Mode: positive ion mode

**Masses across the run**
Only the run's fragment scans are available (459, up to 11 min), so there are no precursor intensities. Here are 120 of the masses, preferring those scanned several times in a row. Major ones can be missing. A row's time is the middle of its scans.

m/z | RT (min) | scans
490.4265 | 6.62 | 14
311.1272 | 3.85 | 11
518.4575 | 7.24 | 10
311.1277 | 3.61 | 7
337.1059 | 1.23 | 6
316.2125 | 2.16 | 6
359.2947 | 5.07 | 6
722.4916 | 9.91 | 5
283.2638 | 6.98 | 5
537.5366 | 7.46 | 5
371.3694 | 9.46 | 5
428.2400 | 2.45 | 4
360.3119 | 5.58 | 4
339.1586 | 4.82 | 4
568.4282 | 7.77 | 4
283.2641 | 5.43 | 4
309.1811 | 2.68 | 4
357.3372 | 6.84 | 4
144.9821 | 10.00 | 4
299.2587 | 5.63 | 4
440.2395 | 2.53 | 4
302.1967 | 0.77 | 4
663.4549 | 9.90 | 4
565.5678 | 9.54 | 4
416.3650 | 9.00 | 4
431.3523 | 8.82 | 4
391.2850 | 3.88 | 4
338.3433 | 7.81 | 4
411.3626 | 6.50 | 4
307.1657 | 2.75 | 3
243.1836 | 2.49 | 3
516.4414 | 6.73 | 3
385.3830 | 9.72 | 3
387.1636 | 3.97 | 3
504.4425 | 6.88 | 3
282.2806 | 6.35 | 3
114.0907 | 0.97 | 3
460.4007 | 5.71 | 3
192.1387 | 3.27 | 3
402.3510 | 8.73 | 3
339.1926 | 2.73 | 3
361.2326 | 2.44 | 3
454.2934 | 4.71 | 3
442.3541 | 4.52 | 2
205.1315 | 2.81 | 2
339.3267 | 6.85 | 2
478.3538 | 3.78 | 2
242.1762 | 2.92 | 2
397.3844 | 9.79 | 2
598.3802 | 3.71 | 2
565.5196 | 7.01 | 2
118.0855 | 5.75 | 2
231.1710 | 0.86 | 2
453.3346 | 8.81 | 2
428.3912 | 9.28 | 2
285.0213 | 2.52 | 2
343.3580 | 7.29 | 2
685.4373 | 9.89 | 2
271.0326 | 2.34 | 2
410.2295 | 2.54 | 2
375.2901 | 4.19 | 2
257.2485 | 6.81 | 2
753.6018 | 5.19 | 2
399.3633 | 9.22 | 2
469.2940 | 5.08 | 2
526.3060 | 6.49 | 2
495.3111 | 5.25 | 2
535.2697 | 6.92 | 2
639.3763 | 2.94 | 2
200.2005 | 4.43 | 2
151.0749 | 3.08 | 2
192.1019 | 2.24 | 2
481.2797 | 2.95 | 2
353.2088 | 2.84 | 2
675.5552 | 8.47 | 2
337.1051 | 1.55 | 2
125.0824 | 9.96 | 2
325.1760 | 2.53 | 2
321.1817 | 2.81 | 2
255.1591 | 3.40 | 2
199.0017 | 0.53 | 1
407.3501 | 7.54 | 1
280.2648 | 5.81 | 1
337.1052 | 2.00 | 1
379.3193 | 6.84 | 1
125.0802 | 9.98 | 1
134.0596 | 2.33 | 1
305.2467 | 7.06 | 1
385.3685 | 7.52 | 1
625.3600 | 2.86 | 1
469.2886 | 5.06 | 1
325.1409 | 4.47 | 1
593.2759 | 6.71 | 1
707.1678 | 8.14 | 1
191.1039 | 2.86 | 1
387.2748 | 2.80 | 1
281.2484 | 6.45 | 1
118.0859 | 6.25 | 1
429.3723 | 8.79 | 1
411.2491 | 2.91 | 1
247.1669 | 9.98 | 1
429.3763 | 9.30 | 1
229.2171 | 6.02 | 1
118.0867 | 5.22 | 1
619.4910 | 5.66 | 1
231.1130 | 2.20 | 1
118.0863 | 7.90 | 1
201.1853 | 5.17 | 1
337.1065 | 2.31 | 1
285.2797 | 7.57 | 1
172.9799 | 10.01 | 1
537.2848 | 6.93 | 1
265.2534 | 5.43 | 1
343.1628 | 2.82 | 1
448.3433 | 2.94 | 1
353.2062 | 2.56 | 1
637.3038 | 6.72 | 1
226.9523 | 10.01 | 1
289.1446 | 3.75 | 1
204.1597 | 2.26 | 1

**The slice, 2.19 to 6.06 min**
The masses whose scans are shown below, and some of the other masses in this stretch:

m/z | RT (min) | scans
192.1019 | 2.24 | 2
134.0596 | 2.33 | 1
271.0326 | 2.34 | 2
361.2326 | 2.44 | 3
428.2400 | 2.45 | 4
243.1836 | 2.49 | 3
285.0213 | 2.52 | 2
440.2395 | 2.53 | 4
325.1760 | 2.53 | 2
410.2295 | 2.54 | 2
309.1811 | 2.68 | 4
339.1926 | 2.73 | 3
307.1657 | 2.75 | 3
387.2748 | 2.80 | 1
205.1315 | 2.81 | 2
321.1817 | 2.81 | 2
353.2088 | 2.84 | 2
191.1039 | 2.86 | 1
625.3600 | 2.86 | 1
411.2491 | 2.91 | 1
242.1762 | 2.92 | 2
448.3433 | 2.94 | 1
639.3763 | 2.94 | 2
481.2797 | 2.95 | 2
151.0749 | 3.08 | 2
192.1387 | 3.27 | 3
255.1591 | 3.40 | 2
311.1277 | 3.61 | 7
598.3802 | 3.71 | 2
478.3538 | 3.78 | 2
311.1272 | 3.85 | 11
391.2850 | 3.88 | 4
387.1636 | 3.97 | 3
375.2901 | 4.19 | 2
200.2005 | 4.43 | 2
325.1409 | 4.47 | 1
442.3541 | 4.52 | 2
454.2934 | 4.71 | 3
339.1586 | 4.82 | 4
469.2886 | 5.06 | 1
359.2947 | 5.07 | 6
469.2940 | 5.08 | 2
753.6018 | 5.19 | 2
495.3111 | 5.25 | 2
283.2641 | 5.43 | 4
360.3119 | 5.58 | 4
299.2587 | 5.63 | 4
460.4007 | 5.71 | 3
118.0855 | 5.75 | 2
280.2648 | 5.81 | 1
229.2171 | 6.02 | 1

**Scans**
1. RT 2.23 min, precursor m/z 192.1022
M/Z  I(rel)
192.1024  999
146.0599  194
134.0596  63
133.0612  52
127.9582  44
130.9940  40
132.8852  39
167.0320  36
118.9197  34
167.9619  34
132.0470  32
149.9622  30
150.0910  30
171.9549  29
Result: Composition C11H14NO2+; not identified further.

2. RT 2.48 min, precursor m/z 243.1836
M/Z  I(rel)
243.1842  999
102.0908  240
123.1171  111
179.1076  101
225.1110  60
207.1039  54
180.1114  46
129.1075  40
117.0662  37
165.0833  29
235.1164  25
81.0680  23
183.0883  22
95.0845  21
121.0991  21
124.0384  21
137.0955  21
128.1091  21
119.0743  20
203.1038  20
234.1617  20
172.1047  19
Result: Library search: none. Formula: undetermined. Small ions: 123.1171 C9H15+.

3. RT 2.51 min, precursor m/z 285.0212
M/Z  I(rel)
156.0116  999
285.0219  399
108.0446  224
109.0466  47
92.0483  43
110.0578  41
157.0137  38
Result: [M+H]+ of Sulfachloropyridazine (C10H9ClN4O2S); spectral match. Nc1ccc(S(=O)(=O)Nc2ccc(Cl)nn2)cc1 Alternative with the same formula: Sulfaclozine (Nc1ccc(S(=O)(=O)Nc2cncc(Cl)n2)cc1).
Assigned peaks: 285.0219 precursor | 156.0116 C6H6NO2S+ | 108.0446 C6H6NO+ | 92.0483 C6H6N+

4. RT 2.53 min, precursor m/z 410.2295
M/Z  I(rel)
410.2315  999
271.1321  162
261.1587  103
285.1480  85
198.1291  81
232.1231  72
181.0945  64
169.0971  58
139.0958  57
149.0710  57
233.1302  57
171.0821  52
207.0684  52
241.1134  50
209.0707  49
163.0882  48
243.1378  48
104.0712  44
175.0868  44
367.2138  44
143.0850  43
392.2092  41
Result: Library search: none. Formula: undetermined. Small ions: 143.0850 C11H11+, 104.0712 C4H10NO2+.

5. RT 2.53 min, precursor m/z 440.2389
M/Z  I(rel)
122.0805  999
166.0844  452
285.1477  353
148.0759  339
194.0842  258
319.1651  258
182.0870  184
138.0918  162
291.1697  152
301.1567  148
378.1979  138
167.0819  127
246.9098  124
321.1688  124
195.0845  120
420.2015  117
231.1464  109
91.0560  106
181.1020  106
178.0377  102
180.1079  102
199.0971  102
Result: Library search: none. Formula: undetermined. Small ions: 138.0918 C8H12NO+, 122.0805 C4H12NO3+.

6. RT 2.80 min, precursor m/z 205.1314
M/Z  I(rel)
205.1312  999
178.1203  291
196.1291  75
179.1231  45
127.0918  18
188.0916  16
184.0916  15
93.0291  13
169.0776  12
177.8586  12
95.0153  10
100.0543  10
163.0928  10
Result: Composition C10H18N2NaO+; not identified further. Confidence 0.94.
Assigned peaks: 205.1312 precursor | 178.1203 C9H17NNaO+ loss of HCN

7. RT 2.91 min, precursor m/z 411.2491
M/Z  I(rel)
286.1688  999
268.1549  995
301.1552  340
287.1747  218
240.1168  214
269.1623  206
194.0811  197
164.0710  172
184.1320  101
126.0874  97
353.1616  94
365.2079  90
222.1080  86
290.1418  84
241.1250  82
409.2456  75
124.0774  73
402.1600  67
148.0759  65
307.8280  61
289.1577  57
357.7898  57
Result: Best ion formula, uncertain: C21H35N2O6+. A better scan would help confirm this.

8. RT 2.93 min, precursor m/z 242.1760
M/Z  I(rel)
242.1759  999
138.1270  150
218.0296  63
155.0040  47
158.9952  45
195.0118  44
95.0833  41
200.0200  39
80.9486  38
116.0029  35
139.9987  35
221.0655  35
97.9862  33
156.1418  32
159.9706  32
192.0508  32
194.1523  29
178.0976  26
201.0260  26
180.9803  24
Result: Best ion formula, uncertain: C13H24NO3+. A better scan would help confirm this.

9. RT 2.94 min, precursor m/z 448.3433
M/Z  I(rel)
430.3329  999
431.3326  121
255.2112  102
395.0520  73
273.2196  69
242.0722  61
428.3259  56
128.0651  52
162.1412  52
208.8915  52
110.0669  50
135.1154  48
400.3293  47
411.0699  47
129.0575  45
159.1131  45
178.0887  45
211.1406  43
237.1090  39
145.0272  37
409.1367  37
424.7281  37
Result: Composition C27H46NO4+; not identified further. Confidence 0.97. Likely class: Steroids and steroid derivatives.
Assigned peaks: 430.3329 C27H44NO3+ loss of H2O | 273.2196 C19H29O+ | 255.2112 C19H27+

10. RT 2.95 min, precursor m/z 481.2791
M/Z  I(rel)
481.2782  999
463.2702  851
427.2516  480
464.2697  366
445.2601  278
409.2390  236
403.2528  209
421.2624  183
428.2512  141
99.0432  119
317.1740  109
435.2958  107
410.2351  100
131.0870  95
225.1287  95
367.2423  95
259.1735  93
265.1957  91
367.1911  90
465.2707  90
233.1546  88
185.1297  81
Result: Best ion formula, uncertain: C26H41O8+. A better scan would help confirm this.

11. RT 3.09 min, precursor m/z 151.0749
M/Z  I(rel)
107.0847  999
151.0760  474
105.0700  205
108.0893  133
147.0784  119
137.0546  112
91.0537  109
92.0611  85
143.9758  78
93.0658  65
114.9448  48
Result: C9H11O2+; most likely C9H10O2 as [M+H]+. No structure assigned. Confidence 0.93.
Assigned peaks: 151.0760 precursor | 107.0847 C8H11+ loss of CO2 | 105.0700 C8H9+ loss of CH2O2 | 91.0537 C7H7+ loss of C2H4O2
Candidates for C9H10O2 [M+H]+, with the chance of each: 0.22 3,4-Dimethylbenzoic acid, Cc1ccc(C(=O)O)cc1C | 0.09 Hydrocinnamic acid, O=C(O)CCc1ccccc1 | 0.08 3,5-dimethylbenzoic acid, Cc1cc(C)cc(C(=O)O)c1 | 0.07 2,3-dimethylbenzoic acid, Cc1cccc(C(=O)O)c1C | 0.05 2,4-dimethylbenzoic acid, Cc1ccc(C(=O)O)c(C)c1 | 0.49 none of these

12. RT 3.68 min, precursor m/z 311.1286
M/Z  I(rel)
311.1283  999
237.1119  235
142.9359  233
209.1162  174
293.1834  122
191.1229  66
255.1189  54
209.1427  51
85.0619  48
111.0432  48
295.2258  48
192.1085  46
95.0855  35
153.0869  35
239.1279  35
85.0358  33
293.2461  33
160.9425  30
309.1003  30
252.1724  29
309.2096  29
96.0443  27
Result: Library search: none. Formula: undetermined. Small ions: 95.0855 C7H11+.

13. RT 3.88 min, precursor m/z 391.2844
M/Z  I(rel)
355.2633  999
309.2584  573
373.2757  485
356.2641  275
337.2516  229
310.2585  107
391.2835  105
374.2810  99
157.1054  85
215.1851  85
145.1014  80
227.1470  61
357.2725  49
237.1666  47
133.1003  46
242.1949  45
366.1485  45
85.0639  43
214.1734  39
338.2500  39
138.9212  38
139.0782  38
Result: Level 3: C24H38O4 | [M+H]+ | 12-Ketolithocholic acid or isomer | CC(CCC(=O)O)C1CCC2C3CCC4CC(O)CCC4(C)C3CC(=O)C12C.
Assigned peaks: 391.2835 precursor | 373.2757 C24H37O3+ loss of H2O | 355.2633 C24H35O2+ loss of 2 H2O | 337.2516 C24H33O+ loss of 3 H2O | 309.2584 C23H33+ | 145.1014 C11H13+

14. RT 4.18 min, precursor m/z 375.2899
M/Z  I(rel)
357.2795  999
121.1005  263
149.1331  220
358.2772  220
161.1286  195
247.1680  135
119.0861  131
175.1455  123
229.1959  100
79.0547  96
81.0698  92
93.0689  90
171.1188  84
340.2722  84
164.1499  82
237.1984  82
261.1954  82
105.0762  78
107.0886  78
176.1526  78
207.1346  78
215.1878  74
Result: Composition C24H39O3+; not identified further. Confidence 1.00.
Assigned peaks: 357.2795 C24H37O2+ loss of H2O | 247.1680 C16H23O2+ | 229.1959 C17H25+ | 149.1331 C11H17+ | 121.1005 C9H13+ | 119.0861 C9H11+ | 93.0689 C7H9+ | 81.0698 C6H9+ | 79.0547 C6H7+

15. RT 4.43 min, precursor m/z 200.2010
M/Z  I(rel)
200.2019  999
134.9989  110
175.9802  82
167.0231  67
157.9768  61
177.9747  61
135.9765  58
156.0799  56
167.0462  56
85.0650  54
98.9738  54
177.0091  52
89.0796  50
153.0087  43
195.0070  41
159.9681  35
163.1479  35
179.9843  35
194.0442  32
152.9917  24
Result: Best ion formula, uncertain: C12H26NO+.

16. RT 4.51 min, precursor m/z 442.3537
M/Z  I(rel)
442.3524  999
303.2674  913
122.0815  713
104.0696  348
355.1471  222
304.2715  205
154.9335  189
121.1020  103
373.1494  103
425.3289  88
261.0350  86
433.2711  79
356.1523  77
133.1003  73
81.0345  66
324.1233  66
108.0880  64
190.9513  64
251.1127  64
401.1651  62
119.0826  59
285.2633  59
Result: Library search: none. Formula: undetermined. Small ions: 133.1003 C10H13+, 122.0815 C4H12NO3+, 121.1020 C9H13+, 104.0696 C4H10NO2+, 81.0345 C5H5O+.

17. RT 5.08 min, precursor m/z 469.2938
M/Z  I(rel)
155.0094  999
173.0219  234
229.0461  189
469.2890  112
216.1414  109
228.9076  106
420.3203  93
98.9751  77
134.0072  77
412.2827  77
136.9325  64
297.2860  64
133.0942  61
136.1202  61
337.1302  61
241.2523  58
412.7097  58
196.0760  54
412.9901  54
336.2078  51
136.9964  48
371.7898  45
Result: Tentatively the lipid LPG O-16:1 (C22H45O8P, [M+H]+). A better scan would help confirm this. Confidence 0.63.
Assigned peaks: 469.2890 precursor | 241.2523 C16H33O+ | 229.0461 C6H14O7P+ | 173.0219 C3H10O6P+ | 155.0094 C3H8O5P+

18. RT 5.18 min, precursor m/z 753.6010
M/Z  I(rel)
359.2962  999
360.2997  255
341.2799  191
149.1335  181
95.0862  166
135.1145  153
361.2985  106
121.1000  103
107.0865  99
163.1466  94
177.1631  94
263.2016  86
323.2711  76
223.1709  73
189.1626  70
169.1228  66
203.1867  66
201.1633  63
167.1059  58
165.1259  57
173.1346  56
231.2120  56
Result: Composition C48H81O6+; not identified further. Confidence 1.00. Likely class: Steroids and steroid derivatives.
Assigned peaks: 359.2962 C24H39O2+ | 323.2711 C24H35+ | 263.2016 C17H27O2+ | 231.2120 C17H27+ | 201.1633 C15H21+ | 189.1626 C14H21+ | 177.1631 C13H21+ | 169.1228 C10H17O2+ | 167.1059 C10H15O2+ | 121.1000 C9H13+ | 107.0865 C8H11+ | 95.0862 C7H11+

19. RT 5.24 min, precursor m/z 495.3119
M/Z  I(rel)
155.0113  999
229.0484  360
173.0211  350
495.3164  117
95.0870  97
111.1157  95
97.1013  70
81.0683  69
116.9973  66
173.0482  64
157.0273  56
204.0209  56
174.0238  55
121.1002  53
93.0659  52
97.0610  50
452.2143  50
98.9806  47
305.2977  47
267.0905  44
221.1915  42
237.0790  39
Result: Tentatively the lipid LPG O-18:2 (C24H47O8P, [M+H]+). A better scan would help confirm this. Confidence 0.53.
Assigned peaks: 173.0211 C3H10O6P+ | 155.0113 C3H8O5P+ | 121.1002 C9H13+ | 111.1157 C8H15+ | 97.1013 C7H13+

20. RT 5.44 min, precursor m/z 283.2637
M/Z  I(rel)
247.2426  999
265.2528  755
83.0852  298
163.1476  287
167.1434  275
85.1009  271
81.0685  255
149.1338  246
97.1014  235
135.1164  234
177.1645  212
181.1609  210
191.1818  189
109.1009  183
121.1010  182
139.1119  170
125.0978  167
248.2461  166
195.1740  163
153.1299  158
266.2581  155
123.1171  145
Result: Composition C18H35O2+; not identified further. Confidence 1.00.
Assigned peaks: 265.2528 C18H33O+ loss of H2O | 247.2426 C18H31+ loss of 2 H2O | 195.1740 C13H23O+ loss of C5H12O | 167.1434 C11H19O+ | 139.1119 C9H15O+ | 135.1164 C10H15+ | 123.1171 C9H15+ | 121.1010 C9H13+ | 109.1009 C8H13+ | 97.1014 C7H13+ | 85.1009 C6H13+ | 83.0852 C6H11+

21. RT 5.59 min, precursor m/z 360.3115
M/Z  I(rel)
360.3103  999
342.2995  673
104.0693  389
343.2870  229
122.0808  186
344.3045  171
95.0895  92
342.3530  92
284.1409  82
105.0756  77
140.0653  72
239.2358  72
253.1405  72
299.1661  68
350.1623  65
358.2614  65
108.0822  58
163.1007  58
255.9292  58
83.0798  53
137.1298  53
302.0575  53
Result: Composition C20H42NO4+; not identified further.

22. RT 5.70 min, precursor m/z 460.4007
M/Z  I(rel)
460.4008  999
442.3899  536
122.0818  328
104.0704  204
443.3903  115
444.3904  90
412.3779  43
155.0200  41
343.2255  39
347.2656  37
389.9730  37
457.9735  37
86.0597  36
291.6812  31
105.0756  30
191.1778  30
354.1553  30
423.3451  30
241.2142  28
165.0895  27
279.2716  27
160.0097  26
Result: Tentatively the lipid Cer 26:0;O4 (C26H53NO5, [M+H]+). A better scan would help confirm this. Confidence 0.68.
Assigned peaks: 460.4008 precursor | 442.3899 C26H52NO4+ loss of H2O | 412.3779 C25H50NO3+ loss of CH4O2 | 122.0818 C4H12NO3+ | 104.0704 C4H10NO2+ | 86.0597 C4H8NO+

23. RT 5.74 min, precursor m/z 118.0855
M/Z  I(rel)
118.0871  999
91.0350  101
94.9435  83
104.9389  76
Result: Best ion formula, uncertain: C5H12NO2+. A better scan would help confirm this.

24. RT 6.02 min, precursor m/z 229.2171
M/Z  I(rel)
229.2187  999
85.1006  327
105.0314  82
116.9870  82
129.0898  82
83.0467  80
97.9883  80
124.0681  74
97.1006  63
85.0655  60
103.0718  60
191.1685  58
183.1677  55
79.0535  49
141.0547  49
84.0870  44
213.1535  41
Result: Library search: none. Ranked ion formulas (unconfirmed): C14H29O2+, score 0.39. Small ions: 97.1006 C7H13+, 85.1006 C6H13+, 85.0655 C5H9O+.

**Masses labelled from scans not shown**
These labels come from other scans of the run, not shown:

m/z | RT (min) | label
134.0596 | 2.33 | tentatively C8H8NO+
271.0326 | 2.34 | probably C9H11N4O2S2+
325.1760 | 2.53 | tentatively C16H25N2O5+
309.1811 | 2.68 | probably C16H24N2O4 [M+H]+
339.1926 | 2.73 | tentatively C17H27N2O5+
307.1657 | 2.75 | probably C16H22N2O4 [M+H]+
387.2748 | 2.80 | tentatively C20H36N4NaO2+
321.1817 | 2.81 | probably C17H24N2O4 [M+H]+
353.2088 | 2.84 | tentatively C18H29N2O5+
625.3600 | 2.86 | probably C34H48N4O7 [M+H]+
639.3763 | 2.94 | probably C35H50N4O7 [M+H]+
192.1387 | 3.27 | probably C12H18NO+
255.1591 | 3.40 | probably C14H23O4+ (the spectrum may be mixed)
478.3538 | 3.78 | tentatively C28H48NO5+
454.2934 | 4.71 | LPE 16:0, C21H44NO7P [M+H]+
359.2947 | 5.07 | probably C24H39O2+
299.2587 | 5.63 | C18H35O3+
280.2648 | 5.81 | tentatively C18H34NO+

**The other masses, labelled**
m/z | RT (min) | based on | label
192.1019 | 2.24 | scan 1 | probably C11H14NO2+
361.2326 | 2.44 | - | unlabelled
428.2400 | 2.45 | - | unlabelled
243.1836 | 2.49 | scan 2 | unlabelled
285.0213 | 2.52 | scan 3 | putatively Sulfachloropyridazine or an isomer, C10H9ClN4O2S [M+H]+, often an added standard
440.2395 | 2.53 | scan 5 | unlabelled
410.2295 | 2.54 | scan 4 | unlabelled
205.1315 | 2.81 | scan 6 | C10H18N2NaO+
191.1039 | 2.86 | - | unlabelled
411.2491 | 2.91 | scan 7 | tentatively C21H35N2O6+
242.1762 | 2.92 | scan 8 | tentatively C13H24NO3+
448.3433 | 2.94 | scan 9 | C27H46NO4+
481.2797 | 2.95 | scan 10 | tentatively C26H41O8+
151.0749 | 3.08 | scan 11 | probably C9H10O2 [M+H]+
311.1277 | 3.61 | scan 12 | unlabelled
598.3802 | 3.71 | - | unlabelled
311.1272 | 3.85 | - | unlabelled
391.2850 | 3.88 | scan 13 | tentatively 12-Ketolithocholic acid or an isomer, C24H38O4 [M+H]+
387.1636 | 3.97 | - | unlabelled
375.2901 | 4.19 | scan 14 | C24H39O3+
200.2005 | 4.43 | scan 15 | tentatively C12H26NO+
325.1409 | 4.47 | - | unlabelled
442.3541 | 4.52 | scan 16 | unlabelled
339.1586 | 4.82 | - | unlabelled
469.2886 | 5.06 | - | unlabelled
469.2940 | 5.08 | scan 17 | tentatively LPG O-16:1, C22H45O8P [M+H]+
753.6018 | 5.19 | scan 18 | C48H81O6+
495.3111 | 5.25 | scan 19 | tentatively LPG O-18:2, C24H47O8P [M+H]+
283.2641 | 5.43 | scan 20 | C18H35O2+
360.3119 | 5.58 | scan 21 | probably C20H42NO4+
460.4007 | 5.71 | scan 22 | tentatively Cer 26:0;O4, C26H53NO5 [M+H]+
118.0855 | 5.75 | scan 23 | tentatively C5H12NO2+
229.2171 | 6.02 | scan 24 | unlabelled